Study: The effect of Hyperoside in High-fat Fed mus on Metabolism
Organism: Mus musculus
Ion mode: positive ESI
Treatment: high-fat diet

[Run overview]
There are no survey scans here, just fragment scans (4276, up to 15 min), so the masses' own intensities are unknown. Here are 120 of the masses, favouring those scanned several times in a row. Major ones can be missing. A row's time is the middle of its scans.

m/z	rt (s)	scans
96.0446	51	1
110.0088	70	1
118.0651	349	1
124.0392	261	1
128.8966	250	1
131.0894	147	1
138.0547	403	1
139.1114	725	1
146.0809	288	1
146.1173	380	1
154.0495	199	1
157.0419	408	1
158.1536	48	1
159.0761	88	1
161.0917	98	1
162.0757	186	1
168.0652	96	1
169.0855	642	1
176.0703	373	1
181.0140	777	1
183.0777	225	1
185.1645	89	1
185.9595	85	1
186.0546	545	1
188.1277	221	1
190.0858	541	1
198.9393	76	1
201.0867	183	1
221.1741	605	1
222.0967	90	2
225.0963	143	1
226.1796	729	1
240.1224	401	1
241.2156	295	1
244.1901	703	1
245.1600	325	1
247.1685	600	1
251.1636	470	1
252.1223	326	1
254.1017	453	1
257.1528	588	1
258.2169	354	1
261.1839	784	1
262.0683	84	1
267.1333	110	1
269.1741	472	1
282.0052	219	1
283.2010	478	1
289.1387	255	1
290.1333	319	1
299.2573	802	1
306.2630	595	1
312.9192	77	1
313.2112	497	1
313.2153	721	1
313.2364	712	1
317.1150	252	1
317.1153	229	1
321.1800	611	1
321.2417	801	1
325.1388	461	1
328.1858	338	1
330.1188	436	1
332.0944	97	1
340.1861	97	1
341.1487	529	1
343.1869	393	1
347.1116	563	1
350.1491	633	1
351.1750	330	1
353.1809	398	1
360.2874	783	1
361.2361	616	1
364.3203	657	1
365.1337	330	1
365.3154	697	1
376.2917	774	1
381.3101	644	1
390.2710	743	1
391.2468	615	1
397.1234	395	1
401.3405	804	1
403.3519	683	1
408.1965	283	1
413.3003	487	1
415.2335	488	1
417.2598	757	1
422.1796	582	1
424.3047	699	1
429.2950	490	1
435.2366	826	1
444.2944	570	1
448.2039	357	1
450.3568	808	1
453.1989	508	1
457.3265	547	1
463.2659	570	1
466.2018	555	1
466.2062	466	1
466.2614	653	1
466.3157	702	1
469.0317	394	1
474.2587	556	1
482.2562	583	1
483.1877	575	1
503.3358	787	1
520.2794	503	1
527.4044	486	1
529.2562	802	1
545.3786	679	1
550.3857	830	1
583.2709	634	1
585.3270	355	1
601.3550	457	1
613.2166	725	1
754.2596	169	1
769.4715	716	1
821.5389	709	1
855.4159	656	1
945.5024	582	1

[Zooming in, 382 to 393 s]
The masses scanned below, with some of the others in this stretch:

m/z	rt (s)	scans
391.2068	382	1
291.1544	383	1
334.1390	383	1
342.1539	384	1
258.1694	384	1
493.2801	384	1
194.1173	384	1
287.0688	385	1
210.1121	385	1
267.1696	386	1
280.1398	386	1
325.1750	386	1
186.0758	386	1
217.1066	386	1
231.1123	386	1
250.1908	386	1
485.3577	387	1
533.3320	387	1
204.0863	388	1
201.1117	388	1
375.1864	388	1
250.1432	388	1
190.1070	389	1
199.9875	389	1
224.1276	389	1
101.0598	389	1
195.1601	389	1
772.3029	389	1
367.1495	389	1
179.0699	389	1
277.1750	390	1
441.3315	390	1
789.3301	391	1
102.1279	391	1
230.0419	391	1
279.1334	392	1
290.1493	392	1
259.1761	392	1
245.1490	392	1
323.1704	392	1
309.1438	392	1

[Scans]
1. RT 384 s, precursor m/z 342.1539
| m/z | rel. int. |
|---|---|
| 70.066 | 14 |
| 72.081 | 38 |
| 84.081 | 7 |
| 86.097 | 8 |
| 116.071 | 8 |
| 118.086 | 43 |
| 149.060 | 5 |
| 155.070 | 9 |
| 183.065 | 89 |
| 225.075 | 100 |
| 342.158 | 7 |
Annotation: Likely formula C16H23NO7 ([M+H]+, ion C16H24NO7+).
Peak formulas, by exact mass: 342.158 = C16H24NO7+ precursor | 225.075 = C11H13O5+ (C5H11NO2 lost) | 183.065 = C9H11O4+ (C7H13NO3 lost) | 155.070 = C8H11O3+ (C8H13NO4 lost) | 149.060 = C9H9O2+ (C7H15NO5 lost) | 118.086 = C5H12NO2+ | 116.071 = C5H10NO2+ | 86.097 = C5H12N+ | 84.081 = C5H10N+ | 72.081 = C4H10N+ | 70.066 = C4H8N+

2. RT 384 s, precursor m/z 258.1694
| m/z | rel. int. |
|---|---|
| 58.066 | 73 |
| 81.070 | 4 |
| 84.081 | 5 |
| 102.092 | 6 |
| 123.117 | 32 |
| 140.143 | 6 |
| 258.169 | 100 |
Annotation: Likely formula C13H23NO4 ([M+H]+, ion C13H24NO4+).
Peak formulas, by exact mass: 258.169 = C13H24NO4+ precursor | 140.143 = C9H18N+ (C4H6O4 lost) | 123.117 = C9H15+ (C4H9NO4 lost) | 102.092 = C5H12NO+ (C8H12O3 lost) | 84.081 = C5H10N+ (C8H14O4 lost) | 81.070 = C6H9+ (C7H15NO4 lost) | 58.066 = C3H8N+
Candidates for C13H23NO4 [M+H]+, with the chance of each: 4-oxo-4-(2,2,6,6-tetramethylpiperidin-4-yl)oxybutanoic acid, CC1(C)CC(OC(=O)CCC(=O)O)CC(C)(C)N1 (0.39) | COC(=O)CC(=O)OC1CC(C)(C)NC(C)(C)C1 (0.07) | something else (0.54)

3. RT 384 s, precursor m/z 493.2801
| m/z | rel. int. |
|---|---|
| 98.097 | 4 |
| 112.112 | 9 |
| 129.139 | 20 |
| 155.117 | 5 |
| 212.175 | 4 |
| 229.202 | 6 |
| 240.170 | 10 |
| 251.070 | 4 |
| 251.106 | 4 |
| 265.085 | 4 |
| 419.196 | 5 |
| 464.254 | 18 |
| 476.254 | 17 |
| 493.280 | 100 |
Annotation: Tentatively O=C1C2c3cc(ccc3OC2c2ccc(O)cc2)C2CC(O)=NCCCN1CCCCNCCCN2 or a related isomer (C28H36N4O4, [M+H]+). Likely class: 2-arylbenzofuran flavonoids.
Peak formulas, by exact mass: 493.280 = C28H37N4O4+ precursor | 476.254 = C28H34N3O4+ (NH3 lost) | 464.254 = C27H34N3O4+ (CH3N lost) | 419.196 = C25H27N2O4+ (C3H10N2 lost) | 265.085 = C17H13O3+ | 251.106 = C17H15O2+ | 251.070 = C16H11O3+ | 240.170 = C12H22N3O2+ | 229.202 = C11H25N4O+ | 212.175 = C11H22N3O+ | 155.117 = C8H15N2O+ | 129.139 = C7H17N2+ | 112.112 = C7H14N+ | 98.097 = C6H12N+
Candidates for C28H36N4O4 [M+H]+, with the chance of each: O=C1C2c3cc(ccc3OC2c2ccc(O)cc2)C2CC(O)=NCCCN1CCCCNCCCN2 (0.42) | O=C1CC2NCCCNCCCCN(CCCN1)C(=O)C1c3c(cccc32)OC1c1ccc(O)cc1 (0.13) | O=C1CC2NCCCNCCCCN(CCCN1)C(=O)C=Cc1ccc(O)c(c1)Oc1ccc2cc1 (0.06) | something else (0.39)

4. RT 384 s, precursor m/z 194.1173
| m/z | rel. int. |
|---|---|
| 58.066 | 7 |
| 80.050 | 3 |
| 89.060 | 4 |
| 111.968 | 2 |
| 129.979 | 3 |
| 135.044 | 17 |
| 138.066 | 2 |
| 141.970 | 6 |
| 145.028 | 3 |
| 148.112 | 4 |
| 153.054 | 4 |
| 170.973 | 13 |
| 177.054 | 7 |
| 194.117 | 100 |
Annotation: Likely formula C11H15NO2 ([M+H]+, ion C11H16NO2+).

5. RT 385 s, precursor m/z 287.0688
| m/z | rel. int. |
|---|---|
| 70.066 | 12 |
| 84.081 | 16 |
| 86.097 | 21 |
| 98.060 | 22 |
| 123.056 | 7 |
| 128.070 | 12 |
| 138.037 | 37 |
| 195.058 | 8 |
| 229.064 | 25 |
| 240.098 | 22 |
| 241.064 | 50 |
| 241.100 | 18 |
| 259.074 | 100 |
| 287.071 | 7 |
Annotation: Likely formula C11H14N2O5S ([M+H]+, ion C11H15N2O5S+).
Peak formulas, by exact mass: 287.071 = C11H15N2O5S+ precursor | 259.074 = C10H15N2O4S+ (CO lost) | 241.064 = C10H13N2O3S+ (CH2O2 lost) | 229.064 = C9H13N2O3S+ (C2H2O2 lost) | 195.058 = C9H11N2OS+ (C2H4O4 lost) | 138.037 = C7H8NS+ (C4H7NO5 lost) | 128.070 = C6H10NO2+ (C5H5NO3S lost) | 123.056 = C6H7N2O+ (C5H8O4S lost) | 98.060 = C5H8NO+ (C6H7NO4S lost) | 86.097 = C5H12N+ | 84.081 = C5H10N+ | 70.066 = C4H8N+

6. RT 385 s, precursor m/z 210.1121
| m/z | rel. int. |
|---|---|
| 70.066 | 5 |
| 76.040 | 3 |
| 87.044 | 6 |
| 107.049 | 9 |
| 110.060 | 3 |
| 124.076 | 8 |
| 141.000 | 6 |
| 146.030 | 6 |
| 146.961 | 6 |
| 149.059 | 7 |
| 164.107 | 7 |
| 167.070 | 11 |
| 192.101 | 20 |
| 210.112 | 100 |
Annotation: Likely formula C11H15NO3 ([M+H]+, ion C11H16NO3+).
Peak formulas, by exact mass: 210.112 = C11H16NO3+ precursor | 192.101 = C11H14NO2+ (H2O lost) | 167.070 = C9H11O3+ (C2H5N lost) | 164.107 = C10H14NO+ (CH2O2 lost) | 149.059 = C9H9O2+ (C2H7NO lost) | 124.076 = C7H10NO+ (C4H6O2 lost) | 110.060 = C6H8NO+ (C5H8O2 lost) | 107.049 = C7H7O+ (C4H9NO2 lost) | 87.044 = C4H7O2+ (C7H9NO lost) | 76.040 = C2H6NO2+ (C9H10O lost) | 70.066 = C4H8N+ (C7H8O3 lost)
Candidates for C11H15NO3 [M+H]+, with the chance of each: p-Lactophenetide, CCOc1ccc(NC(=O)C(C)O)cc1 (0.16) | 2-[1-(4-hydroxyphenyl)propan-2-ylamino]acetic acid, CC(Cc1ccc(O)cc1)NCC(=O)O (0.03) | something else (0.81)

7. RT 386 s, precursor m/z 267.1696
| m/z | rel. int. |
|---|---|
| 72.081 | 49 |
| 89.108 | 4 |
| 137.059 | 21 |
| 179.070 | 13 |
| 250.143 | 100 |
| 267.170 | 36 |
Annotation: Composition C14H23N2O3+; not identified further.
Peak formulas, by exact mass: 267.170 = C14H23N2O3+ precursor | 250.143 = C14H20NO3+ (NH3 lost) | 179.070 = C10H11O3+ (C4H12N2 lost) | 137.059 = C8H9O2+ (C6H14N2O lost) | 89.108 = C4H13N2+ (C10H10O3 lost) | 72.081 = C4H10N+ (C10H13NO3 lost)

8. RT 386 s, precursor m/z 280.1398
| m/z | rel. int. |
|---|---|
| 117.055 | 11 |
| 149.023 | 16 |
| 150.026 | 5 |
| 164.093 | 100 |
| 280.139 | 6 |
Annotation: Likely formula C12H17N5O3 ([M+H]+, ion C12H18N5O3+).
Peak formulas, by exact mass: 280.139 = C12H18N5O3+ precursor | 164.093 = C7H10N5+ (C5H8O3 lost) | 149.023 = C8H5O3+ (C4H13N5 lost) | 117.055 = C5H9O3+ (C7H9N5 lost)

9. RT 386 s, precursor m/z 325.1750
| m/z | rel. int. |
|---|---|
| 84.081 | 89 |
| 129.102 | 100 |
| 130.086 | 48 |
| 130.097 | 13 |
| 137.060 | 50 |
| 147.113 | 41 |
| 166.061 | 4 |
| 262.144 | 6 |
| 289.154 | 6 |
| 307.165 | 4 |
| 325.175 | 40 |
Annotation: Likely formula C16H24N2O5 ([M+H]+, ion C16H25N2O5+).
Peak formulas, by exact mass: 325.175 = C16H25N2O5+ precursor | 307.165 = C16H23N2O4+ (H2O lost) | 289.154 = C16H21N2O3+ (2 H2O lost) | 262.144 = C15H20NO3+ (CH5NO2 lost) | 147.113 = C6H15N2O2+ (C10H10O3 lost) | 137.060 = C8H9O2+ (C8H16N2O3 lost) | 130.086 = C6H12NO2+ (C10H13NO3 lost) | 129.102 = C6H13N2O+ (C10H12O4 lost) | 84.081 = C5H10N+
Candidates for C16H24N2O5 [M+H]+, with the chance of each: COc1cc(CCC(=O)NC(CCCCN)C(=O)O)ccc1O (in silico) (0.09) | COc1ccc(CCC(=O)NC(CCCCN)C(=O)O)cc1O (in silico) (0.03) | something else (0.88)

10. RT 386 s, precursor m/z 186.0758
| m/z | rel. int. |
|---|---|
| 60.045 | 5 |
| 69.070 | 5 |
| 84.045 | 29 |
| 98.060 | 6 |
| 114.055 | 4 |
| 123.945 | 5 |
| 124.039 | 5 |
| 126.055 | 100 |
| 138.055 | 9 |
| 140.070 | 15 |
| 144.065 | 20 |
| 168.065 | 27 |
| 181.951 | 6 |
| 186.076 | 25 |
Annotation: Composition C8H12NO4+; not identified further.
Peak formulas, by exact mass: 186.076 = C8H12NO4+ precursor | 168.065 = C8H10NO3+ (H2O lost) | 144.065 = C6H10NO3+ (C2H2O lost) | 140.070 = C7H10NO2+ (CH2O2 lost) | 138.055 = C7H8NO2+ (CH4O2 lost) | 126.055 = C6H8NO2+ (C2H4O2 lost) | 124.039 = C6H6NO2+ (C2H6O2 lost) | 114.055 = C5H8NO2+ (C3H4O2 lost) | 98.060 = C5H8NO+ (C3H4O3 lost) | 84.045 = C4H6NO+ (C4H6O3 lost) | 69.070 = C5H9+ (C3H3NO4 lost) | 60.045 = C2H6NO+ (C6H6O3 lost)

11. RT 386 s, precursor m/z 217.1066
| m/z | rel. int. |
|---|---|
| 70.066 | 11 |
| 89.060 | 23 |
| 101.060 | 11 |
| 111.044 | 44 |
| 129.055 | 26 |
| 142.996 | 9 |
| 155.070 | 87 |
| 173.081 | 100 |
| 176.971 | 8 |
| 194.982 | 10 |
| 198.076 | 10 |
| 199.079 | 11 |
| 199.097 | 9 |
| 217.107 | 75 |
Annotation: Level 4: C10H16O5 | [M+H]+.
Peak formulas, by exact mass: 217.107 = C10H17O5+ precursor | 199.097 = C10H15O4+ (H2O lost) | 173.081 = C8H13O4+ (C2H4O lost) | 155.070 = C8H11O3+ (C2H6O2 lost) | 129.055 = C6H9O3+ (C4H8O2 lost) | 111.044 = C6H7O2+ (C4H10O3 lost) | 101.060 = C5H9O2+ (C5H8O3 lost) | 89.060 = C4H9O2+ (C6H8O3 lost)

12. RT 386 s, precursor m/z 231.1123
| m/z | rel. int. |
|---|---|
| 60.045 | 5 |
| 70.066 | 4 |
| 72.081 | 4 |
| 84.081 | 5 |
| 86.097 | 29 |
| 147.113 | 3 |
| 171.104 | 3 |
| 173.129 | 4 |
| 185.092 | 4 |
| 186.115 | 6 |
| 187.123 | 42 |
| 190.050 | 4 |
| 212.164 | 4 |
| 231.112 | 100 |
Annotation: Composition C13H15N2O2+; not identified further.
Peak formulas, by exact mass: 231.112 = C13H15N2O2+ precursor | 187.123 = C12H15N2+ (CO2 lost) | 186.115 = C12H14N2+• | 84.081 = C5H10N+ (C8H5NO2 lost) | 72.081 = C4H10N+ (C9H5NO2 lost) | 70.066 = C4H8N+ (C9H7NO2 lost) | 60.045 = C2H6NO+ (C11H9NO lost)

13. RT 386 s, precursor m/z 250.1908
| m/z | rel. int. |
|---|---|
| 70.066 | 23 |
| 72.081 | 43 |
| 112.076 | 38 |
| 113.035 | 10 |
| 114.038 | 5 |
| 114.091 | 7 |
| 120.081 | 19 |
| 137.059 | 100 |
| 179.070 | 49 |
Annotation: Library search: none. Formula: undetermined. Fragments with one fitting formula: 120.081 C8H10N+, 114.091 C6H12NO+, 112.076 C6H10NO+.

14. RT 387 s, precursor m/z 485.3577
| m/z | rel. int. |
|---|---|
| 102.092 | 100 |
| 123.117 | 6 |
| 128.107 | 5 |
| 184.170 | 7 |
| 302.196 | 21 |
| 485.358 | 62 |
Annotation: Likely CC1(C)CC(OC(=O)CCC(=O)OC2CC(C)(C)N(CCO)C(C)(C)C2)CC(C)(C)N1CCO (C26H48N2O6, [M+H]+). Likely class: Piperidines.
Peak formulas, by exact mass: 485.358 = C26H49N2O6+ precursor | 302.196 = C15H28NO5+ (*OC(=O)CCC(=O)OC1CC(C)(C)N(CCO)C(C)(C)C1) | 184.170 = C11H22NO+ (*C1CC(C)(C)N(CCO)C(C)(C)C1) | 128.107 = C7H14NO+ | 123.117 = C9H15+ | 102.092 = C5H12NO+
Candidates for C26H48N2O6 [M+H]+, with the chance of each: CC1(C)CC(OC(=O)CCC(=O)OC2CC(C)(C)N(CCO)C(C)(C)C2)CC(C)(C)N1CCO (0.72) | CCON1C(C)(C)CC(OC(=O)CCC(=O)OC2CC(C)(C)N(OCC)C(C)(C)C2)CC1(C)C (0.04) | something else (0.24)

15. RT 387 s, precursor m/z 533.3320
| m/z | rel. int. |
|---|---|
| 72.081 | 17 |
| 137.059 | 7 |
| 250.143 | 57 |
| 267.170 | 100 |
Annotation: Composition C28H45N4O6+; not identified further.
Peak formulas, by exact mass: 267.170 = C14H23N2O3+ | 250.143 = C14H20NO3+ | 137.059 = C8H9O2+ | 72.081 = C4H10N+

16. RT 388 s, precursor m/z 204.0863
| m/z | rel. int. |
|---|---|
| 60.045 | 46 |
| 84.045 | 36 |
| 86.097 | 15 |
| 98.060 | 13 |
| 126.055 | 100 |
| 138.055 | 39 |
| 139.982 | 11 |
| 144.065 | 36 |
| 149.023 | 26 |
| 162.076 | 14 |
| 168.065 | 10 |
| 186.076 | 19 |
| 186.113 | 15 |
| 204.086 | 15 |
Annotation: Composition C8H14NO5+; not identified further.
Peak formulas, by exact mass: 204.086 = C8H14NO5+ precursor | 186.076 = C8H12NO4+ (H2O lost) | 168.065 = C8H10NO3+ (2 H2O lost) | 162.076 = C6H12NO4+ (C2H2O lost) | 144.065 = C6H10NO3+ (C2H4O2 lost) | 138.055 = C7H8NO2+ | 126.055 = C6H8NO2+ (C2H6O3 lost) | 98.060 = C5H8NO+ (C3H6O4 lost) | 86.097 = C5H12N+ (C3H2O5 lost) | 84.045 = C4H6NO+ (C4H8O4 lost) | 60.045 = C2H6NO+ (C6H8O4 lost)

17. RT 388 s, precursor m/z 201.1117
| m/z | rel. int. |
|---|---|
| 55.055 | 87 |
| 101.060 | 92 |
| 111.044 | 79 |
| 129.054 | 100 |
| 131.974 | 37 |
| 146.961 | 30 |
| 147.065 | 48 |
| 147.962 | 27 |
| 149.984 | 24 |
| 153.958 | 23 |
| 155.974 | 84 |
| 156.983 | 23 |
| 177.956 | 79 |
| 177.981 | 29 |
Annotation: Possibly a dimer of the ion at 101.060. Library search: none. Formula: undetermined. Losses from the precursor: C6H10O4 to 55.055. Fragments with one fitting formula: 147.065 C6H11O4+, 129.054 C6H9O3+, 111.044 C6H7O2+, 101.060 C5H9O2+.

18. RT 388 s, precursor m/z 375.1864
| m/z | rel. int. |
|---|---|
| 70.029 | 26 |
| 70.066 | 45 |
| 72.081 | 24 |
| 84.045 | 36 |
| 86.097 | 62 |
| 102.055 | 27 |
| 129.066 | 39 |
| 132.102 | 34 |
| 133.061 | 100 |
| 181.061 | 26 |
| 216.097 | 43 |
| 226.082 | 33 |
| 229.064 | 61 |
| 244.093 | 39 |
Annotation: Likely formula C15H26N4O7 ([M+H]+, ion C15H27N4O7+).
Peak formulas, by exact mass: 244.093 = C9H14N3O5+ (C6H13NO2 lost) | 226.082 = C9H12N3O4+ (C6H15NO3 lost) | 216.097 = C8H14N3O4+ (C7H13NO3 lost) | 181.061 = C8H9N2O3+ (C7H18N2O4 lost) | 133.061 = C4H9N2O3+ | 132.102 = C6H14NO2+ | 129.066 = C5H9N2O2+ | 102.055 = C4H8NO2+ | 86.097 = C5H12N+ | 84.045 = C4H6NO+ | 72.081 = C4H10N+ | 70.066 = C4H8N+ | 70.029 = C3H4NO+

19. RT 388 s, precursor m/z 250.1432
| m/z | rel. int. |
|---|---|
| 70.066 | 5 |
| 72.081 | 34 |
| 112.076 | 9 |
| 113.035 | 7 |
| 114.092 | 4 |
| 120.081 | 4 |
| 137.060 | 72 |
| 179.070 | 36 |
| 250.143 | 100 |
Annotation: Composition C14H20NO3+; not identified further. Likely class: Phenols.
Peak formulas, by exact mass: 250.143 = C14H20NO3+ precursor | 179.070 = C10H11O3+ (C4H9N lost) | 137.060 = C8H9O2+ (C6H11NO lost) | 120.081 = C8H10N+ (C6H10O3 lost) | 114.092 = C6H12NO+ (C8H8O2 lost) | 112.076 = C6H10NO+ (C8H10O2 lost) | 72.081 = C4H10N+ (C10H10O3 lost) | 70.066 = C4H8N+ (C10H12O3 lost)

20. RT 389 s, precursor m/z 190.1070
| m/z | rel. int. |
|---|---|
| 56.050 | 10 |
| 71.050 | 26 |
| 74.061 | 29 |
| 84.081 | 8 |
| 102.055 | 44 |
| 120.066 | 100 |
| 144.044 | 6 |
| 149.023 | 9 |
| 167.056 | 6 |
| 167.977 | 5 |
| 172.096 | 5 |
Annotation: Composition C8H16NO4+; not identified further.
Peak formulas, by exact mass: 172.096 = C8H14NO3+ (H2O lost) | 120.066 = C4H10NO3+ (C4H6O lost) | 102.055 = C4H8NO2+ (C4H8O2 lost) | 84.081 = C5H10N+ (C3H6O4 lost) | 74.061 = C3H8NO+ (C5H8O3 lost) | 71.050 = C4H7O+ (C4H9NO3 lost) | 56.050 = C3H6N+ (C5H10O4 lost)

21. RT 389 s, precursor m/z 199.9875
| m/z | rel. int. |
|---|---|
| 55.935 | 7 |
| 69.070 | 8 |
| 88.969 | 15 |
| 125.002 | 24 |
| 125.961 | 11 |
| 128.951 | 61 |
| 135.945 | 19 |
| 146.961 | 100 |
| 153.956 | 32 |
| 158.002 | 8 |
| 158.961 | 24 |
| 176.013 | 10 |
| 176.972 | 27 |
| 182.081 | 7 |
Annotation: Reads as inorganic or metal-containing ion.

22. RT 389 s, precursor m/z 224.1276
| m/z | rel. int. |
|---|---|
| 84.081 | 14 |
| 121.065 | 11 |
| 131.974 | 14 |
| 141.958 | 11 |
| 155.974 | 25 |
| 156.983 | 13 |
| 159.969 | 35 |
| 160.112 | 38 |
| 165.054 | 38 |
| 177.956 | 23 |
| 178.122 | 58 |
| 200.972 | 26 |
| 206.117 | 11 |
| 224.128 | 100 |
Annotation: Composition C12H18NO3+; not identified further. Likely class: Carboxylic acids and derivatives.
Peak formulas, by exact mass: 224.128 = C12H18NO3+ precursor | 206.117 = C12H16NO2+ (H2O lost) | 178.122 = C11H16NO+ (CH2O2 lost) | 165.054 = C9H9O3+ (C3H9N lost) | 160.112 = C11H14N+ (CH2O2 + H2O lost) | 121.065 = C8H9O+ (C4H9NO2 lost) | 84.081 = C5H10N+ (C7H8O3 lost)

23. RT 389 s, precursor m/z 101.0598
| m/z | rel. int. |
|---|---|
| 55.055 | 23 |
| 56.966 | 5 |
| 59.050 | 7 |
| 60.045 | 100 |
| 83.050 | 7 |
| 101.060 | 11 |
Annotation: Tentative composition C5H9O2+. Some main peaks are unassigned, so the spectrum may be mixed.

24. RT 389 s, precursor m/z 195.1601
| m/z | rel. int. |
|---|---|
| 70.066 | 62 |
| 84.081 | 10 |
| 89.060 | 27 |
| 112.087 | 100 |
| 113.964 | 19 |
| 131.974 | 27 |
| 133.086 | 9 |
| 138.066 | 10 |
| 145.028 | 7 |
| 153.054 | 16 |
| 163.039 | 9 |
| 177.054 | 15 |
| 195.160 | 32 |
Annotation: Tentative composition C10H19N4+. This spectrum alone may not be enough to confirm it.
Peak formulas, by exact mass: 195.160 = C10H19N4+ precursor | 112.087 = C5H10N3+ (C5H9N lost) | 84.081 = C5H10N+ (C5H9N3 lost) | 70.066 = C4H8N+ (C6H11N3 lost)

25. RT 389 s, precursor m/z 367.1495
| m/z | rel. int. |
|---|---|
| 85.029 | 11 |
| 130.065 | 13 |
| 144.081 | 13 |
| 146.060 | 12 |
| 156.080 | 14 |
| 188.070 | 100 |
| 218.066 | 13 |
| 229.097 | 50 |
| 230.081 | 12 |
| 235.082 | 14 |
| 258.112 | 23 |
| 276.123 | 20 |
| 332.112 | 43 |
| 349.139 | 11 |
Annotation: Tentatively 1-beta-D-Glucopyranosyl-L-tryptophan, NC(Cc1cn(C2OC(CO)C(O)C(O)C2O)c2ccccc12)C(=O)O or a related isomer (C17H22N2O7, [M+H]+).
Peak formulas, by exact mass: 349.139 = C17H21N2O6+ (H2O lost) | 332.112 = C17H18NO6+ (H2O + NH3 lost) | 276.123 = C15H18NO4+ (C2H5NO3 lost) | 258.112 = C15H16NO3+ (C2H7NO4 lost) | 235.082 = C9H15O7+ (C8H8N2 lost) | 230.081 = C13H12NO3+ (C4H11NO4 lost) | 229.097 = C13H13N2O2+ (C4H10O5 lost) | 218.066 = C8H12NO6+ (C9H11NO lost) | 188.070 = C11H10NO2+ (C6H13NO5 lost) | 156.080 = C11H10N+ | 146.060 = C9H8NO+ | 144.081 = C10H10N+ | 130.065 = C9H8N+ | 85.029 = C4H5O2+
Candidates for C17H22N2O7 [M+H]+, with the chance of each: 1-beta-D-Glucopyranosyl-L-tryptophan, NC(Cc1cn(C2OC(CO)C(O)C(O)C2O)c2ccccc12)C(=O)O (0.33) | Tryptophan 2-C-mannoside, NC(Cc1c(C2OC(CO)C(O)C(O)C2O)[nH]c2ccccc12)C(=O)O (0.05) | something else (0.62)

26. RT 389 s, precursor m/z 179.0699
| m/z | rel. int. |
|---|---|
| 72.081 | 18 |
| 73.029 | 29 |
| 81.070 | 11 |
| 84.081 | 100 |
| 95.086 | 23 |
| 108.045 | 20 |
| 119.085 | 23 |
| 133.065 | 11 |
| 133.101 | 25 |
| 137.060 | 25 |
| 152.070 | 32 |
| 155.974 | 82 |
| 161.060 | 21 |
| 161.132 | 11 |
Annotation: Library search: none. Formula: undetermined. Losses from the precursor: H2O to 161.060, C2H2O to 137.060, CH2O2 to 133.065. Fragments with one fitting formula: 137.060 C8H9O2+, 119.085 C9H11+, 108.045 C6H6NO+, 95.086 C7H11+, 81.070 C6H9+.

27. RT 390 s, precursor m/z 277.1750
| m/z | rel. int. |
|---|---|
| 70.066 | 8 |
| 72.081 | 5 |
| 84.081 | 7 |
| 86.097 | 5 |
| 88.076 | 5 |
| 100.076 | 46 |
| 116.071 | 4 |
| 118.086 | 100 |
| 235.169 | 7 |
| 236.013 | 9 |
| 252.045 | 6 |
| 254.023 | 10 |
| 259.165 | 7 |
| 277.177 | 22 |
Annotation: Likely formula C12H24N2O5 ([M+H]+, ion C12H25N2O5+). Likely class: Carboxylic acids and derivatives.
Peak formulas, by exact mass: 277.177 = C12H25N2O5+ precursor | 259.165 = C12H23N2O4+ (H2O lost) | 118.086 = C5H12NO2+ (C7H13NO3 lost) | 116.071 = C5H10NO2+ (C7H15NO3 lost) | 100.076 = C5H10NO+ (C7H15NO4 lost) | 88.076 = C4H10NO+ (C8H15NO4 lost) | 86.097 = C5H12N+ (C7H13NO5 lost) | 84.081 = C5H10N+ (C7H15NO5 lost) | 72.081 = C4H10N+ | 70.066 = C4H8N+

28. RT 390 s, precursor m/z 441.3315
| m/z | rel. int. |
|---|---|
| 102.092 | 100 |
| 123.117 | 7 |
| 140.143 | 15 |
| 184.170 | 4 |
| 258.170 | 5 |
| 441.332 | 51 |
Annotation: Likely formula C24H44N2O5 ([M+H]+, ion C24H45N2O5+).
Peak formulas, by exact mass: 441.332 = C24H45N2O5+ precursor | 258.170 = C13H24NO4+ (C11H21NO lost) | 184.170 = C11H22NO+ | 140.143 = C9H18N+ | 123.117 = C9H15+ | 102.092 = C5H12NO+
Candidates for C24H44N2O5 [M+H]+, with the chance of each: CC1(C)CC(OC(=O)CCC(=O)OC2CC(C)(C)N(CCO)C(C)(C)C2)CC(C)(C)N1 (in silico) (0.16) | something else (0.84)

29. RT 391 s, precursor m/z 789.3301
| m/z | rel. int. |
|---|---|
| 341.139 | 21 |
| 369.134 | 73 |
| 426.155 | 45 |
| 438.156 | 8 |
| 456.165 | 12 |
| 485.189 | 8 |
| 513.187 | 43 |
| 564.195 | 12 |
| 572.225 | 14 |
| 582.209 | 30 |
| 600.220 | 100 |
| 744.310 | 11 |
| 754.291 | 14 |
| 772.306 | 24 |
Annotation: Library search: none. Formula: undetermined. Losses from the precursor: NH3 to 772.306, CH3NO to 744.310.

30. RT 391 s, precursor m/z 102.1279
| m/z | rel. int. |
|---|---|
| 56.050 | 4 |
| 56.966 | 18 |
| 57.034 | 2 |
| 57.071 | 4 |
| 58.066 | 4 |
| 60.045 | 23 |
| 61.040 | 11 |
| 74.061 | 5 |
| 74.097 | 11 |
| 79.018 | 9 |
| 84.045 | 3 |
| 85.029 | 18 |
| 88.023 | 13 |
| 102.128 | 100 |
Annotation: Likely formula C6H15N ([M+H]+, ion C6H16N+).

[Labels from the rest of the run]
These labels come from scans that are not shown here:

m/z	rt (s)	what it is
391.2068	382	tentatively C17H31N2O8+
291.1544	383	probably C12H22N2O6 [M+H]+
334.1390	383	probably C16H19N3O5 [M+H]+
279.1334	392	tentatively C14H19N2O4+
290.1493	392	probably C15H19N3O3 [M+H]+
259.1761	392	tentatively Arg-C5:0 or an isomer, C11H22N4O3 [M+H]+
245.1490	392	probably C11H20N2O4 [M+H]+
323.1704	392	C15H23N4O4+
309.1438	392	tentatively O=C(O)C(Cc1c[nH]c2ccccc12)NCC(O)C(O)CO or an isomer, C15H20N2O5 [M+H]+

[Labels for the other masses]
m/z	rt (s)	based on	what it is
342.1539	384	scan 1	probably C16H23NO7 [M+H]+
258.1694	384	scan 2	probably C13H23NO4 [M+H]+
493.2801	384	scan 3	tentatively O=C1C2c3cc(ccc3OC2c2ccc(O)cc2)C2CC(O)=NCCCN1CCCCNCCCN2 or an isomer, C28H36N4O4 [M+H]+
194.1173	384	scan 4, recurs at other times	probably C11H15NO2 [M+H]+ (perhaps background, or a peak's tail)
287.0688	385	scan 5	probably C11H14N2O5S [M+H]+
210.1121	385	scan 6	probably C11H15NO3 [M+H]+
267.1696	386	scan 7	C14H23N2O3+
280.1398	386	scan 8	probably C12H17N5O3 [M+H]+
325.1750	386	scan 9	probably C16H24N2O5 [M+H]+
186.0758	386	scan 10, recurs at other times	C8H12NO4+ (perhaps background, or a peak's tail)
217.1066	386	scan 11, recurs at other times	probably C10H16O5 [M+H]+ (perhaps background, or a peak's tail)
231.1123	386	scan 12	C13H15N2O2+
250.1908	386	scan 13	unknown
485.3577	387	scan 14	likely CC1(C)CC(OC(=O)CCC(=O)OC2CC(C)(C)N(CCO)C(C)(C)C2)CC(C)(C)N1CCO, C26H48N2O6 [M+H]+, usually a lab contaminant
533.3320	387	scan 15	C28H45N4O6+
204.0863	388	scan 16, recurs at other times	C8H14NO5+ (perhaps background, or a peak's tail)
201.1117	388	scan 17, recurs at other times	unknown (perhaps background, or a peak's tail)
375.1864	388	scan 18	probably C15H26N4O7 [M+H]+
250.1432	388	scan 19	C14H20NO3+
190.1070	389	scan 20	C8H16NO4+
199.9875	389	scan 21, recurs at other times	probably an inorganic or metal-containing ion (perhaps background, or a peak's tail)
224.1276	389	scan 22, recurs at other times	C12H18NO3+ (perhaps background, or a peak's tail)
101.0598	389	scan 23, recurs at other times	tentatively C5H9O2+ (the spectrum may be mixed) (perhaps background, or a peak's tail)
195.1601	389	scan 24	tentatively C10H19N4+
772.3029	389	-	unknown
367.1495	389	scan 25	tentatively 1-beta-D-Glucopyranosyl-L-tryptophan or an isomer, C17H22N2O7 [M+H]+
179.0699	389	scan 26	unknown
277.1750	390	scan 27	probably C12H24N2O5 [M+H]+
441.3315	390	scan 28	probably C24H44N2O5 [M+H]+
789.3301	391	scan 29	unknown
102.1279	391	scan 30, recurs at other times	probably C6H15N [M+H]+ (perhaps background, or a peak's tail)
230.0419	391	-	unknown